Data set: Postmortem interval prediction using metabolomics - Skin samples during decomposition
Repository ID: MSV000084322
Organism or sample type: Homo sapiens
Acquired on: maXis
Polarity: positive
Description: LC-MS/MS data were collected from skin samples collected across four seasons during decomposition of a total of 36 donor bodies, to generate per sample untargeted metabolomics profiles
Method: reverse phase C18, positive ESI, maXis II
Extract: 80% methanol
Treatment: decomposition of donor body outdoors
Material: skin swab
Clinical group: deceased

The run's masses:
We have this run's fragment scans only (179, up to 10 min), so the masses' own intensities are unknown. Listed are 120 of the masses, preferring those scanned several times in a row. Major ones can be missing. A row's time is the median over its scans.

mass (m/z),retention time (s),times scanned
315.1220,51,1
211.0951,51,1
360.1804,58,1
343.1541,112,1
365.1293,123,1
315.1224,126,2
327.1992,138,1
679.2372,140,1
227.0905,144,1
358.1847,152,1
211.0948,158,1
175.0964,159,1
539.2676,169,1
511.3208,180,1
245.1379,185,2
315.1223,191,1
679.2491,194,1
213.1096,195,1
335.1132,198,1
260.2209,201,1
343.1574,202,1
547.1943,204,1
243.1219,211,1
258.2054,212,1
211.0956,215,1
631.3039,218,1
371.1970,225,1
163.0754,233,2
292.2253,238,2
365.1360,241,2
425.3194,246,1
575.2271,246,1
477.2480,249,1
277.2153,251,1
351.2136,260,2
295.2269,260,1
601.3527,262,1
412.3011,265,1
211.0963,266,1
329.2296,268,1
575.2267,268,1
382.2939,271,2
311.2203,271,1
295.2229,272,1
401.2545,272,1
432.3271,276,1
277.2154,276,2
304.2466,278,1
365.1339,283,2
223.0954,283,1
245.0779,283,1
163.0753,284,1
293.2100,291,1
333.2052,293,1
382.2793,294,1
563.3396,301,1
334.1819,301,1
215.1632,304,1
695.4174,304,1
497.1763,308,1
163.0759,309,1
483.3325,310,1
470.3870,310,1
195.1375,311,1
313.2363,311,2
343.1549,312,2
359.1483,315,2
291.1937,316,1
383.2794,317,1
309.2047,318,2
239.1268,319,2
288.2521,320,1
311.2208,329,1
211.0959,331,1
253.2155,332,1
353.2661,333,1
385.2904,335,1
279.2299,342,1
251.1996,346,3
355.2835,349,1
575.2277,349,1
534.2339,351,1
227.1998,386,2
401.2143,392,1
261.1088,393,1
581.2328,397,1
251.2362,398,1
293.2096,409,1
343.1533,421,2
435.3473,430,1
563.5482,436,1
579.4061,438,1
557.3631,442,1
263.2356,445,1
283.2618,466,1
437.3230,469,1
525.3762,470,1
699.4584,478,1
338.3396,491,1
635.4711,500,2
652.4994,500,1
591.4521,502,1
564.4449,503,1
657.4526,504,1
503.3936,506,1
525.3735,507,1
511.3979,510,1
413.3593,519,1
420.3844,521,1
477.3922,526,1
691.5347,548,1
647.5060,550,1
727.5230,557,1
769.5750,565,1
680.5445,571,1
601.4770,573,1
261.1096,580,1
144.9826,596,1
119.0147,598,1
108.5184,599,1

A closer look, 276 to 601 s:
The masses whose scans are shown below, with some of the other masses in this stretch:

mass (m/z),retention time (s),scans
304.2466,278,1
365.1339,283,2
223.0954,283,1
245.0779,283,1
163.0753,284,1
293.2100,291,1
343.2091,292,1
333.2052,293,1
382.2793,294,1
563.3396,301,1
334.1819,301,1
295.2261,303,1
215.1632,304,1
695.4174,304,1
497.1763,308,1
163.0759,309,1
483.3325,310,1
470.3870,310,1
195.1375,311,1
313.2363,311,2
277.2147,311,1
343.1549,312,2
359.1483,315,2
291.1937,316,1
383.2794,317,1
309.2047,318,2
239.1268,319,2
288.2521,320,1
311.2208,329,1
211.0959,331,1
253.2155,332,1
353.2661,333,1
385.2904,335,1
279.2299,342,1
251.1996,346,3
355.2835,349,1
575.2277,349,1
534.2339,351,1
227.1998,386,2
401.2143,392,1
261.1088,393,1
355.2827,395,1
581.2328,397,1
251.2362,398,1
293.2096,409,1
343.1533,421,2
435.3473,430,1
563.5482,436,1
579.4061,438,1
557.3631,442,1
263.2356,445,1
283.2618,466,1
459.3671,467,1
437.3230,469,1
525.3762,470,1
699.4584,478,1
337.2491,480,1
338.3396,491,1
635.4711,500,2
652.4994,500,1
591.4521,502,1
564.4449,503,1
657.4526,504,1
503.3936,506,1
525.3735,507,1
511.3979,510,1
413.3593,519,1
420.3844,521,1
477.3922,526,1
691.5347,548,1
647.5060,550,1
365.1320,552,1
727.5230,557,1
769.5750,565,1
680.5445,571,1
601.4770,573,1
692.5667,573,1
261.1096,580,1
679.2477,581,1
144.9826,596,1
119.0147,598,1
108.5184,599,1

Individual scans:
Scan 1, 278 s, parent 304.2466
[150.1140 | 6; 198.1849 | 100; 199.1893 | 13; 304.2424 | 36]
Ion C16H34NO4+, likely [M+H]+ of C16H33NO4; structure open. (p = 0.99).
Candidates for C16H33NO4 [M+H]+, with the chance of each: 0.23 CCCCCCCCCC(=O)NCCOCCOCCO (in silico); 0.77 none of these
Annotated peaks: 150.1140 C6H16NO3+; 198.1849 C12H24NO+

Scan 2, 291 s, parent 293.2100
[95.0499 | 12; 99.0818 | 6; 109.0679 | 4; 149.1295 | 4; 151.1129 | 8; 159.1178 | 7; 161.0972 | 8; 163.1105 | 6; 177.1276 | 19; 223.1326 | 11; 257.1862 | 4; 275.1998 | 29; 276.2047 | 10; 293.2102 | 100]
Composition C18H29O3+; not identified further. (p = 0.98).
Annotated peaks: 95.0499 C6H7O+; 99.0818 C6H11O+; 151.1129 C10H15O+; 159.1178 C12H15+; 161.0972 C11H13O+; 163.1105 C11H15O+; 177.1276 C12H17O+; 223.1326 C13H19O3+ loss of C5H10; 275.1998 C18H27O2+ loss of H2O; 293.2102 C18H29O3+ precursor

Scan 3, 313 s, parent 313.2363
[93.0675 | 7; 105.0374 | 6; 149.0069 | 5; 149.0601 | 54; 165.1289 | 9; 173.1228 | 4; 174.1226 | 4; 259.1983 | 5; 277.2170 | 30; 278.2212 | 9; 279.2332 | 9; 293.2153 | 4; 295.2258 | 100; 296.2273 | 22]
Ion C18H33O4+, likely [M+H]+ of C18H32O4; structure open. (p = 0.95).
Annotated peaks: 149.0601 C9H9O2+; 165.1289 C11H17O+; 277.2170 C18H29O2+ loss of 2 H2O; 295.2258 C18H31O3+ loss of H2O

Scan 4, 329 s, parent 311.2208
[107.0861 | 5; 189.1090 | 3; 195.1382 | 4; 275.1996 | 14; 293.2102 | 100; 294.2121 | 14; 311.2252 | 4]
Ion C18H31O4+, likely [M+H]+ of C18H30O4; structure open. (p = 0.84).
Annotated peaks: 107.0861 C8H11+; 275.1996 C18H27O2+ loss of 2 H2O; 293.2102 C18H29O3+ loss of H2O; 311.2252 C18H31O4+ precursor

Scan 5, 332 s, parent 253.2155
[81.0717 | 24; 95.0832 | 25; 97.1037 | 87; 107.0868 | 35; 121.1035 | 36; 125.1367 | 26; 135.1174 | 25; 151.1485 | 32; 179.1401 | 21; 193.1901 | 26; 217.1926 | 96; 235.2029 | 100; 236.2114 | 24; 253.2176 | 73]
Composition C16H29O2+; not identified further.

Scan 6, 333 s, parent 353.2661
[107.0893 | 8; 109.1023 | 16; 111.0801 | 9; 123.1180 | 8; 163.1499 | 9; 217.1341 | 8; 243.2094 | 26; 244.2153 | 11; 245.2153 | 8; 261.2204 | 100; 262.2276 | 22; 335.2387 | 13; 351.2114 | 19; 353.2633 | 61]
Formula candidates: C21H37O4+ 0.54. The first would be C21H36O4 as [M+H]+. Assuming C21H37O4+: fragment formulas: 261.2204 C18H29O+, 243.2094 C18H27+, 163.1499 C12H19+, 123.1180 C9H15+, 111.0801 C7H11O+, 109.1023 C8H13+. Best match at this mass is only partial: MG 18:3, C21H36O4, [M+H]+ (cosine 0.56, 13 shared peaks).

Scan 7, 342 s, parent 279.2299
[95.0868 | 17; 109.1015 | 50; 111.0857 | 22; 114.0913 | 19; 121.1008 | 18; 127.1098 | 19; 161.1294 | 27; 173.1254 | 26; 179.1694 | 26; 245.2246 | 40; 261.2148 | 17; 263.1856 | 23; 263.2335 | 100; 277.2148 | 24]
Composition C18H31O2+; not identified further. A better scan would help confirm this. Much of the strong signal is not assigned to this ion.

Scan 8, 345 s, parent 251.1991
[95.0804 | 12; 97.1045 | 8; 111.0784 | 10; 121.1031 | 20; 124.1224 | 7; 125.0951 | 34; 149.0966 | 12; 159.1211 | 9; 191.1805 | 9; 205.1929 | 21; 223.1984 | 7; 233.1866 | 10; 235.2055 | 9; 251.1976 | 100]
Mass differences fit CH2O2 to 205.1929, C2H4O2 to 191.1805.

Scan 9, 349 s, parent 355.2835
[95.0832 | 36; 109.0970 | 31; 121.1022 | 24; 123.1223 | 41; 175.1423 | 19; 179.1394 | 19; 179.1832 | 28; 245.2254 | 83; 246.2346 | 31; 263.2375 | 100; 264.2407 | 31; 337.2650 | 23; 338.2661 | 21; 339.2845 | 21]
Probably MG 18:2, C21H38O4, as [M+H]+. Much of the strong signal is not assigned to this ion.

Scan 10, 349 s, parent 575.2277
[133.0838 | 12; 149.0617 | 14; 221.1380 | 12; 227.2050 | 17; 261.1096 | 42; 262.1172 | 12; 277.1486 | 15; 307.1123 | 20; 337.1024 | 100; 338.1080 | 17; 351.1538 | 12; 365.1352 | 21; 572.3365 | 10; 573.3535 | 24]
Ion C31H36NaO9+, likely [M+Na]+ of C31H36O9; structure open. A better scan would help confirm this. (p = 0.71).
Annotated peaks: 337.1024 C18H18NaO5+; 351.1538 C20H24NaO4+

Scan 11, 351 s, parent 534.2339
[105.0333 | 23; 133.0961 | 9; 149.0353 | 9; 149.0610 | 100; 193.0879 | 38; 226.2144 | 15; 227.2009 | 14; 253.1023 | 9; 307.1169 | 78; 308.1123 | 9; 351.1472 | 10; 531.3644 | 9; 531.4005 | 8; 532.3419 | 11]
Ion C27H36NO10+, likely [M+NH4]+ of C27H32O10; structure open. (p = 0.89). Likely class: Benzene and substituted derivatives. A better scan would help confirm this.
Candidates for C27H32O10 [M+NH4]+, with the chance of each: 0.16 O=C(CCCC(=O)OCCOCCOC(=O)c1ccccc1)OCCOCCOC(=O)c1ccccc1 (in silico); 0.84 none of these
Annotated peaks: 105.0333 C7H5O+; 149.0610 C9H9O2+; 193.0879 C11H13O3+; 226.2144 C14H28NO+; 227.2009 C14H27O2+; 253.1023 C20H13+; 307.1169 C16H19O6+; 308.1123 C15H18NO6+

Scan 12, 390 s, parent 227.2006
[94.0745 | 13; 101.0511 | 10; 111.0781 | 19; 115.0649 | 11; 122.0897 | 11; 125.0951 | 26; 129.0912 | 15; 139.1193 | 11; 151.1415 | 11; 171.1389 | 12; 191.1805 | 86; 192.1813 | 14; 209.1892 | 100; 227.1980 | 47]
Ion C14H27O2+, likely [M+H]+ of C14H26O2; structure open. (p = 0.96). Likely class: Lactones.
Candidates for C14H26O2 [M+H]+, with the chance of each: 0.24 delta-Tetradecalactone, CCCCCCCCCC1CCCC(=O)O1; 0.13 gamma-Tetradecalactone, CCCCCCCCCCC1CCC(=O)O1; 0.08 5-(5-methylnonyl)oxolan-2-one, CCCCC(C)CCCCC1CCC(=O)O1; 0.06 5-[(3R,6S)-3,6-dimethyloctyl]oxolan-2-one, CCC(C)CCC(C)CCC1CCC(=O)O1; 0.49 none of these
Annotated peaks: 125.0951 C8H13O+; 129.0912 C7H13O2+ loss of C7H14; 171.1389 C10H19O2+ loss of C4H8; 191.1805 C14H23+ loss of 2 H2O; 209.1892 C14H25O+ loss of H2O; 227.1980 C14H27O2+ precursor

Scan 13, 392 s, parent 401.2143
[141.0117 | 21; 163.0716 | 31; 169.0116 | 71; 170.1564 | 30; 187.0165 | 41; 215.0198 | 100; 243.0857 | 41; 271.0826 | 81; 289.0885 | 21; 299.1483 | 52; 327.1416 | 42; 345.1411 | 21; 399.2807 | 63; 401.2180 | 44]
Composition C20H33O8+; not identified further. A better scan would help confirm this.

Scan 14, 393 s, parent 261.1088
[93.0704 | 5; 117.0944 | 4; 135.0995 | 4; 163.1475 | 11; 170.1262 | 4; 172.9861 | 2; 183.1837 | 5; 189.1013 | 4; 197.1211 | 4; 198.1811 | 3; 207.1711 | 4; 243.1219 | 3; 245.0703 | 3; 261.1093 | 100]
Best ion formula, uncertain: C13H18NaO4+. This ion alone may not settle the call.

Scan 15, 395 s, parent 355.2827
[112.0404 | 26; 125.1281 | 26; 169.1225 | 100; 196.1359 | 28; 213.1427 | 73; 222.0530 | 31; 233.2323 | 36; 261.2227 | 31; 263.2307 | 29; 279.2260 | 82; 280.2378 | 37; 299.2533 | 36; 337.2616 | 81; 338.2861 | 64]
Best ion formula, uncertain: C21H39O4+. Much of the strong signal is not assigned to this ion.

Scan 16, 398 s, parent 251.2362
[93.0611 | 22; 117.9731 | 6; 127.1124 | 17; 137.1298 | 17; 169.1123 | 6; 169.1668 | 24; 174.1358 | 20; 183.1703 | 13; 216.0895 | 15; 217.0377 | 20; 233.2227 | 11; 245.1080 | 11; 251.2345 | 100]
Best ion formula, uncertain: C17H31O+. A better scan would help confirm this.

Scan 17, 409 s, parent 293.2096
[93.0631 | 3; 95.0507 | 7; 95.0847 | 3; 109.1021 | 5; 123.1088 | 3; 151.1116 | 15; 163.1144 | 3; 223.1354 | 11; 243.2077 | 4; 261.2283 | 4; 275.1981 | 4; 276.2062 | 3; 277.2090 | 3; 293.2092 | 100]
Composition C18H29O3+; not identified further. (p = 0.96).
Annotated peaks: 95.0507 C6H7O+; 95.0847 C7H11+; 109.1021 C8H13+; 151.1116 C10H15O+; 223.1354 C13H19O3+ loss of C5H10; 275.1981 C18H27O2+ loss of H2O; 293.2092 C18H29O3+ precursor

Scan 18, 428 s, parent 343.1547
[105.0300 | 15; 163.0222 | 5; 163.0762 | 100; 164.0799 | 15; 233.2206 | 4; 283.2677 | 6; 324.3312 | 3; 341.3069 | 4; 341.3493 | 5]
[M+H]+ of C20H22O5; a weak lead is Di(propylene glycol) dibenzoate, CC(COCC(C)OC(=O)c1ccccc1)OC(=O)c1ccccc1 or something close to it. A better scan would help confirm this. (p = 0.69).
Candidates for C20H22O5 [M+H]+, with the chance of each: 0.42 Di(propylene glycol) dibenzoate, CC(COCC(C)OC(=O)c1ccccc1)OC(=O)c1ccccc1; 0.07 2-(2-benzoyloxypropoxy)propyl benzoate, CC(COC(=O)c1ccccc1)OCC(C)OC(=O)c1ccccc1; 0.04 3-(3-benzoyloxypropoxy)propyl benzoate, O=C(OCCCOCCCOC(=O)c1ccccc1)c1ccccc1; 0.47 none of these
Annotated peaks: 163.0762 C10H11O2+

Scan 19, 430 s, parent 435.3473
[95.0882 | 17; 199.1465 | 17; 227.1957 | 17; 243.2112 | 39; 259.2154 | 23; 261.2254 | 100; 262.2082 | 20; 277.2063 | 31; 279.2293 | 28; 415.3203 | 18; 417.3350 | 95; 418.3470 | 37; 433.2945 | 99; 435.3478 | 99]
Best ion formula, uncertain: C27H47O4+. A better scan would help confirm this. Much of the strong signal is not assigned to this ion.

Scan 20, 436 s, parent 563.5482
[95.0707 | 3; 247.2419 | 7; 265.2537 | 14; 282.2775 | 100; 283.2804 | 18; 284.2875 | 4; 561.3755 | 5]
Composition C36H71N2O2+; not identified further. (p = 0.98). Likely class: Fatty Acyls.
Annotated peaks: 247.2419 C18H31+; 265.2537 C18H33O+; 282.2775 C18H36NO+

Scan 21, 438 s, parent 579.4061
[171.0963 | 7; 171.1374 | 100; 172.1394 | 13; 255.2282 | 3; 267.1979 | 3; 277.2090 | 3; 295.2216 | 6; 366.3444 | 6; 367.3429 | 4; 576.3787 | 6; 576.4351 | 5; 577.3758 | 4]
Best ion formula, uncertain: C30H59O10+. This ion alone may not settle the call. (p = 0.64).
Annotated peaks: 171.1374 C10H19O2+

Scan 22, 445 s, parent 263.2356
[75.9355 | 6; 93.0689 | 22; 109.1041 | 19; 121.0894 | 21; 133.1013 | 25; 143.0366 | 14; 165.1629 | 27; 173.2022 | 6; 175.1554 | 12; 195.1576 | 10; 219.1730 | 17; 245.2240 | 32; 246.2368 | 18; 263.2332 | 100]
Mass differences fit H2O to 245.2240. Formula candidates: C18H31O+ 0.92. Assuming C18H31O+: assigned product ions: 245.2240 C18H29+, 219.1730 C15H23O+, 165.1629 C12H21+, 133.1013 C10H13+, 93.0689 C7H9+.

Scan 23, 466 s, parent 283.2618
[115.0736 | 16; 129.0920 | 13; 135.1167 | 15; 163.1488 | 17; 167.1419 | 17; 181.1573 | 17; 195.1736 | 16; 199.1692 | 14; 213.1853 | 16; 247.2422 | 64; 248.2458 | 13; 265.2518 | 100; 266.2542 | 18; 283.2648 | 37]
Composition C18H35O2+; not identified further. (p = 1.00).
Annotated peaks: 129.0920 C7H13O2+; 135.1167 C10H15+; 167.1419 C11H19O+; 181.1573 C12H21O+; 195.1736 C13H23O+ loss of C5H12O; 199.1692 C12H23O2+ loss of C6H12; 213.1853 C13H25O2+ loss of C5H10; 247.2422 C18H31+ loss of 2 H2O; 265.2518 C18H33O+ loss of H2O; 283.2648 C18H35O2+ precursor

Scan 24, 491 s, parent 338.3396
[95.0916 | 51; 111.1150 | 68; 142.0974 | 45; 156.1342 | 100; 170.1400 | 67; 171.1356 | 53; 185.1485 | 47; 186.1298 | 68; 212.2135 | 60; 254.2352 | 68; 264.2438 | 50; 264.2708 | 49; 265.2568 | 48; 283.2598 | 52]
Best ion formula, uncertain: C22H44NO+. A better scan would help confirm this.

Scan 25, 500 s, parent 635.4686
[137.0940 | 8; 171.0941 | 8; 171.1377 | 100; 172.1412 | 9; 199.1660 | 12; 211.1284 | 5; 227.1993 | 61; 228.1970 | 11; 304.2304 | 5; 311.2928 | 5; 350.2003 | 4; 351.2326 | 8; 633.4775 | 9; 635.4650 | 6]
[M+H]+ of C34H66O10; a weak lead is CCCCCCCCCCCC(=O)OCCOCCOCCOCCOCCOCCOCCOC(=O)CCCCCCC or something close to it. A better scan would help confirm this. (p = 0.60).
Annotated peaks: 171.1377 C10H19O2+; 227.1993 C14H27O2+; 311.2928 C20H39O2+

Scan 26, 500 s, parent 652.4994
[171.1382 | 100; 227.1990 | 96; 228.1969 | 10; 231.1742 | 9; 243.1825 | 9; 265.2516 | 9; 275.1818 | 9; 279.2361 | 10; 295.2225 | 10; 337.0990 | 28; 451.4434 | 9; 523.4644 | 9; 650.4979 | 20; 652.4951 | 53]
Elutes with scan 25, and the two masses fit one molecule, C34H66O10, as [M+H]+ there and [M+NH4]+ here. [M+NH4]+ of C34H66O10; a weak lead is CCCCCCCCCCCC(=O)OCCOCCOCCOCCOCCOCCOCCOC(=O)CCCCCCC or something close to it. (p = 0.60). Likely class: Fatty Acyls. A better scan would help confirm this.
Annotated peaks: 171.1382 C10H19O2+; 227.1990 C14H27O2+; 228.1969 C13H26NO2+; 231.1742 C16H23O+; 265.2516 C18H33O+; 275.1818 C21H23+; 652.4951 C34H70NO10+ precursor

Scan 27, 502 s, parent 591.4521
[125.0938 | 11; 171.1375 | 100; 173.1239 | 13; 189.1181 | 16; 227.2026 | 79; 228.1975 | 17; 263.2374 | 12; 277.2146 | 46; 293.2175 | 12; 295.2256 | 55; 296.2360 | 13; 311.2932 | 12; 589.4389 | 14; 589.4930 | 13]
No annotation.

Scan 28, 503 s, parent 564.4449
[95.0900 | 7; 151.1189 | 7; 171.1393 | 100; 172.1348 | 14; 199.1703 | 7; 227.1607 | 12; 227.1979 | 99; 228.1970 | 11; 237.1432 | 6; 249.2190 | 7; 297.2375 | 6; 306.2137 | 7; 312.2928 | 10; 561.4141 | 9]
Best ion formula, uncertain: C30H62NO8+. (p = 0.58).
Annotated peaks: 171.1393 C10H19O2+; 172.1348 C9H18NO2+; 199.1703 C12H23O2+; 228.1970 C13H26NO2+; 249.2190 C17H29O+; 312.2928 C19H38NO2+

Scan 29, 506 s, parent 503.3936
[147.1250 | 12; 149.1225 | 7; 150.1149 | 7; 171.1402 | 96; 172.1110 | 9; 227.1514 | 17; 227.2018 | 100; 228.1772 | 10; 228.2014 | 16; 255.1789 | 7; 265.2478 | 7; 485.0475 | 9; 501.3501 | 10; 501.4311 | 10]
Composition C28H55O7+; not identified further. A better scan would help confirm this. Much of the strong signal is not assigned to this ion.

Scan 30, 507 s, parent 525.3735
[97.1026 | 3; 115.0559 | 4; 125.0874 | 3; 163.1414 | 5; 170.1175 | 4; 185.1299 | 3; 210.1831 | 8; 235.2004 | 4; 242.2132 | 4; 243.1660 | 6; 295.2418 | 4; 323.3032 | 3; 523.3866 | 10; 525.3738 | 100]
Composition C28H54NaO7+; not identified further. This ion alone may not settle the call.

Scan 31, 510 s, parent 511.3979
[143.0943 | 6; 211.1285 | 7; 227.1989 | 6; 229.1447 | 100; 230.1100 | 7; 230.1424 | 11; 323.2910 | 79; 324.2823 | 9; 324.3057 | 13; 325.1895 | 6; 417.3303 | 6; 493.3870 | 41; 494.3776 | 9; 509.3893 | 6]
Ion C30H55O6+, likely [M+H]+ of C30H54O6; structure open. (p = 0.92). Likely class: Fatty Acyls. A better scan would help confirm this.
Candidates for C30H54O6 [M+H]+, with the chance of each: 0.05 CCCCCCCCC=CCCCCCCCC(=O)OCC(C)OC(=O)CCCCCCCC(=O)O (in silico); 0.04 CCCCCCCCC=CCCCCCCCC(=O)OCCCOC(=O)CCCCCCCC(=O)O (in silico); 0.04 CCCCCCCCC=CCCCCCCCC(=O)OC(C)COC(=O)CCCCCCCC(=O)O (in silico); 0.87 none of these
Annotated peaks: 227.1989 C14H27O2+; 229.1447 C12H21O4+; 323.2910 C21H39O2+; 493.3870 C30H53O5+ loss of H2O

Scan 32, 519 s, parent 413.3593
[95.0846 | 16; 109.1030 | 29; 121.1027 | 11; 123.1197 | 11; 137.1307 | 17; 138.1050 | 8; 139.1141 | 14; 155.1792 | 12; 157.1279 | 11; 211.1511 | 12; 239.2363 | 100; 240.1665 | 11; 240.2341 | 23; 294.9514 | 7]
Fragments with one fitting formula: 155.1792 C11H23+, 121.1027 C9H13+, 109.1030 C8H13+. Formula candidates: C25H49O4+ 0.31.

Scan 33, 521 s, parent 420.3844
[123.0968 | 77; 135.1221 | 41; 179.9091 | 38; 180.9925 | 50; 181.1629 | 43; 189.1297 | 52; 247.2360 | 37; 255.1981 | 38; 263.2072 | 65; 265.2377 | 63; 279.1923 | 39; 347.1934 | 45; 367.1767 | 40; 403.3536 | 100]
Best ion formula, uncertain: C27H50NO2+. Much of the strong signal is not assigned to this ion.

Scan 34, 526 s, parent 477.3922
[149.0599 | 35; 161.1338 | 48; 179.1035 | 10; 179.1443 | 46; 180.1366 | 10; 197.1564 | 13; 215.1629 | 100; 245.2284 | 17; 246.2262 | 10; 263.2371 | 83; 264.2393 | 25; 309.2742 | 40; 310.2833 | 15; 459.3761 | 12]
Best ion formula, uncertain: C30H53O4+. A better scan would help confirm this. (p = 0.69).
Annotated peaks: 149.0599 C9H9O2+; 161.1338 C12H17+; 179.1443 C12H19O+; 215.1629 C12H23O3+; 245.2284 C18H29+; 263.2371 C18H31O+

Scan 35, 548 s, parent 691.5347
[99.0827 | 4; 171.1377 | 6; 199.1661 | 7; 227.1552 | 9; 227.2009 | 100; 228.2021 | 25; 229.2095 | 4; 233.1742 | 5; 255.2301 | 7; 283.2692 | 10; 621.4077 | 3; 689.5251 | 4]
[M+H]+ of C38H74O10; a weak lead is CCCCCCCCCCCCCCCC(=O)OCCOCCOCCOCCOCCOCCOCCOC(=O)CCCCCCC or something close to it. A better scan would help confirm this. (p = 0.51).
Candidates for C38H74O10 [M+H]+, with the chance of each: 0.35 CCCCCCCCCCCCCCCC(=O)OCCOCCOCCOCCOCCOCCOCCOC(=O)CCCCCCC; 0.09 CCCCCCCCCCCCCCCC(=O)OCCOCCOCCOCCOCCOCCOCCOC(=O)C(CC)CCCC; 0.56 none of these
Annotated peaks: 171.1377 C10H19O2+; 227.2009 C14H27O2+; 233.1742 C12H25O4+; 255.2301 C16H31O2+

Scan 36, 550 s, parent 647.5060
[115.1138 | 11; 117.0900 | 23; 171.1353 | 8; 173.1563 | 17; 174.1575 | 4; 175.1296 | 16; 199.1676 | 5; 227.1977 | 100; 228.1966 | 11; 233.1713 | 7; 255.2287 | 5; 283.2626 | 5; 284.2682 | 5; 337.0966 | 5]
Best ion formula, uncertain: C36H71O9+. A better scan would help confirm this. Much of the strong signal is not assigned to this ion.

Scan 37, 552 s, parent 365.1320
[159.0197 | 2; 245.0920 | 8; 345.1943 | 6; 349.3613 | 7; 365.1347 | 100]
Best ion formula, uncertain: C20H22NaO5+. This ion alone may not settle the call.

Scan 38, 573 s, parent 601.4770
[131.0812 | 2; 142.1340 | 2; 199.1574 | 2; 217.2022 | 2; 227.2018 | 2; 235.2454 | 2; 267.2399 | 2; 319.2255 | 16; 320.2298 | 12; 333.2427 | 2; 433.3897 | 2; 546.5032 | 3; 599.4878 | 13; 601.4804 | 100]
Best ion formula, uncertain: C36H66NaO5+.
Annotated peaks: 227.2018 C14H27O2+; 433.3897 C25H53O5+; 601.4804 C36H66NaO5+ precursor

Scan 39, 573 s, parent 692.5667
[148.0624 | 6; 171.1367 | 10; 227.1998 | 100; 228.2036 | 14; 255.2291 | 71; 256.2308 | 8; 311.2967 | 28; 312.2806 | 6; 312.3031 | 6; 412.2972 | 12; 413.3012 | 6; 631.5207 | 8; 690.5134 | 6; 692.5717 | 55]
Ion C38H78NO9+, likely [M+NH4]+ of C38H74O9; structure open. A better scan would help confirm this. (p = 0.85).
Candidates for C38H74O9 [M+NH4]+, with the chance of each: 0.18 CCCCCCCCCCCCCC(=O)OCCOCCOCCOCCOCCOCCOC(=O)CCCCCCCCCCC (in silico); 0.82 none of these
Annotated peaks: 171.1367 C10H19O2+; 227.1998 C14H27O2+; 311.2967 C20H39O2+; 631.5207 C36H71O8+ loss of C2H7NO; 692.5717 C38H78NO9+ precursor

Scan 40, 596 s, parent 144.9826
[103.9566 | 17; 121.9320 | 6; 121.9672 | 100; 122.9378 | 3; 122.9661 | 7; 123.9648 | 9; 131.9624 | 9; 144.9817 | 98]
Likely inorganic or metal-containing ion. (p = 0.80)

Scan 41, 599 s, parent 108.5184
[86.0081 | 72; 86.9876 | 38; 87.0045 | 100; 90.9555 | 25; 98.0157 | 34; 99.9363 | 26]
Likely inorganic or metal-containing ion. A better scan would help confirm this. (p = 0.75)

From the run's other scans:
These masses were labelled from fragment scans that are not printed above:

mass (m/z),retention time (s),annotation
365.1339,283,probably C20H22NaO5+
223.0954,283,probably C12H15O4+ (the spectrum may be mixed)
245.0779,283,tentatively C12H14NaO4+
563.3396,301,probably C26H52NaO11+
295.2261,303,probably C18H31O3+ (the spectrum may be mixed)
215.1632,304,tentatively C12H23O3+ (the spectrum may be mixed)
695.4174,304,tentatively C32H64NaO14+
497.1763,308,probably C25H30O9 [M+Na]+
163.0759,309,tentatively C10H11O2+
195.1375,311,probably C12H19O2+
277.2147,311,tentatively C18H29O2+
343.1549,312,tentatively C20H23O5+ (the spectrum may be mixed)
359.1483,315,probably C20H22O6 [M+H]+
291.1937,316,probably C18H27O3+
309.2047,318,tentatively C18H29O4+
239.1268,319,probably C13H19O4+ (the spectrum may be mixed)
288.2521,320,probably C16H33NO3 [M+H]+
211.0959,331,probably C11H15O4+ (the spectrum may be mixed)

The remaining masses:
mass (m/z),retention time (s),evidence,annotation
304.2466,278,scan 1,probably C16H33NO4 [M+H]+
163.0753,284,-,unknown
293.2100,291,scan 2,C18H29O3+
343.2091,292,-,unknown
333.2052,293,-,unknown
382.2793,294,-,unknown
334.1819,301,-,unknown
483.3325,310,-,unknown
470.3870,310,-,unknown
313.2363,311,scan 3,probably C18H32O4 [M+H]+
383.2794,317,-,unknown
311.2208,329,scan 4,probably C18H30O4 [M+H]+
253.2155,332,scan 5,probably C16H29O2+
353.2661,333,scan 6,unknown
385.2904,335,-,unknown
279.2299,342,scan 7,probably C18H31O2+ (the spectrum may be mixed)
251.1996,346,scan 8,unknown
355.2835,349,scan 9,"likely MG 18:2, C21H38O4 [M+H]+ (the spectrum may be mixed)"
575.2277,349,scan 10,probably C31H36O9 [M+Na]+
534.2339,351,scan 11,probably C27H32O10 [M+NH4]+
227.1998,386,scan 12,probably C14H26O2 [M+H]+
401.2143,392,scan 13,probably C20H33O8+
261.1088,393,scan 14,tentatively C13H18NaO4+
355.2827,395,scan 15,tentatively C21H39O4+ (the spectrum may be mixed)
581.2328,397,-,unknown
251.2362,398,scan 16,tentatively C17H31O+
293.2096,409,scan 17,C18H29O3+
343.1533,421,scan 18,"tentatively Di(propylene glycol) dibenzoate or an isomer, C20H22O5 [M+H]+, usually a lab contaminant"
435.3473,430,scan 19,tentatively C27H47O4+ (the spectrum may be mixed)
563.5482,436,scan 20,C36H71N2O2+
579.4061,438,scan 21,tentatively C30H59O10+
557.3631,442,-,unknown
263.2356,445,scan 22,unknown
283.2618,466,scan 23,C18H35O2+
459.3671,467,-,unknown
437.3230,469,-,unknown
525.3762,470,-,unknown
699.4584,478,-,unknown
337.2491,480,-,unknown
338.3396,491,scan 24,tentatively C22H44NO+
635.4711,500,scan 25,"tentatively CCCCCCCCCCCC(=O)OCCOCCOCCOCCOCCOCCOCCOC(=O)CCCCCCC or an isomer, C34H66O10 [M+H]+, usually a lab contaminant"
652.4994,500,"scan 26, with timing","probably [M+NH4]+ of the molecule that gives 635.4711 (C34H66O10), usually a lab contaminant"
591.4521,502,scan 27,unknown
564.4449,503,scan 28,tentatively C30H62NO8+
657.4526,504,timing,"probably [M+Na]+ of the molecule that gives 635.4711 (C34H66O10), usually a lab contaminant"
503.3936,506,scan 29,probably C28H55O7+ (the spectrum may be mixed)
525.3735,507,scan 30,probably C28H54NaO7+
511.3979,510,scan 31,probably C30H54O6 [M+H]+
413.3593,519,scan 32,unknown
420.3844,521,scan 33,tentatively C27H50NO2+ (the spectrum may be mixed)
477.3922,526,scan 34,tentatively C30H53O4+
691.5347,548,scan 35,"tentatively CCCCCCCCCCCCCCCC(=O)OCCOCCOCCOCCOCCOCCOCCOC(=O)CCCCCCC or an isomer, C38H74O10 [M+H]+, usually a lab contaminant"
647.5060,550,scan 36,tentatively C36H71O9+ (the spectrum may be mixed)
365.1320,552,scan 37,tentatively C20H22NaO5+
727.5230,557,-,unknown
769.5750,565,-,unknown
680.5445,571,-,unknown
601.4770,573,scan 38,tentatively C36H66NaO5+
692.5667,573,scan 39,probably C38H74O9 [M+NH4]+
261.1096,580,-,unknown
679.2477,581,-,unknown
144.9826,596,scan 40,probably an inorganic or metal-containing ion
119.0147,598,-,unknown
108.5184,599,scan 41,probably an inorganic or metal-containing ion

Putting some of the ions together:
- At 500 s, 3 masses probably come from one molecule, tentatively CCCCCCCCCCCC(=O)OCCOCCOCCOCCOCCOCCOCCOC(=O)CCCCCCC or an isomer (C34H66O10), usually a lab contaminant: 635.4711 [M+H]+, 657.4526 [M+Na]+ and 652.4994 [M+NH4]+.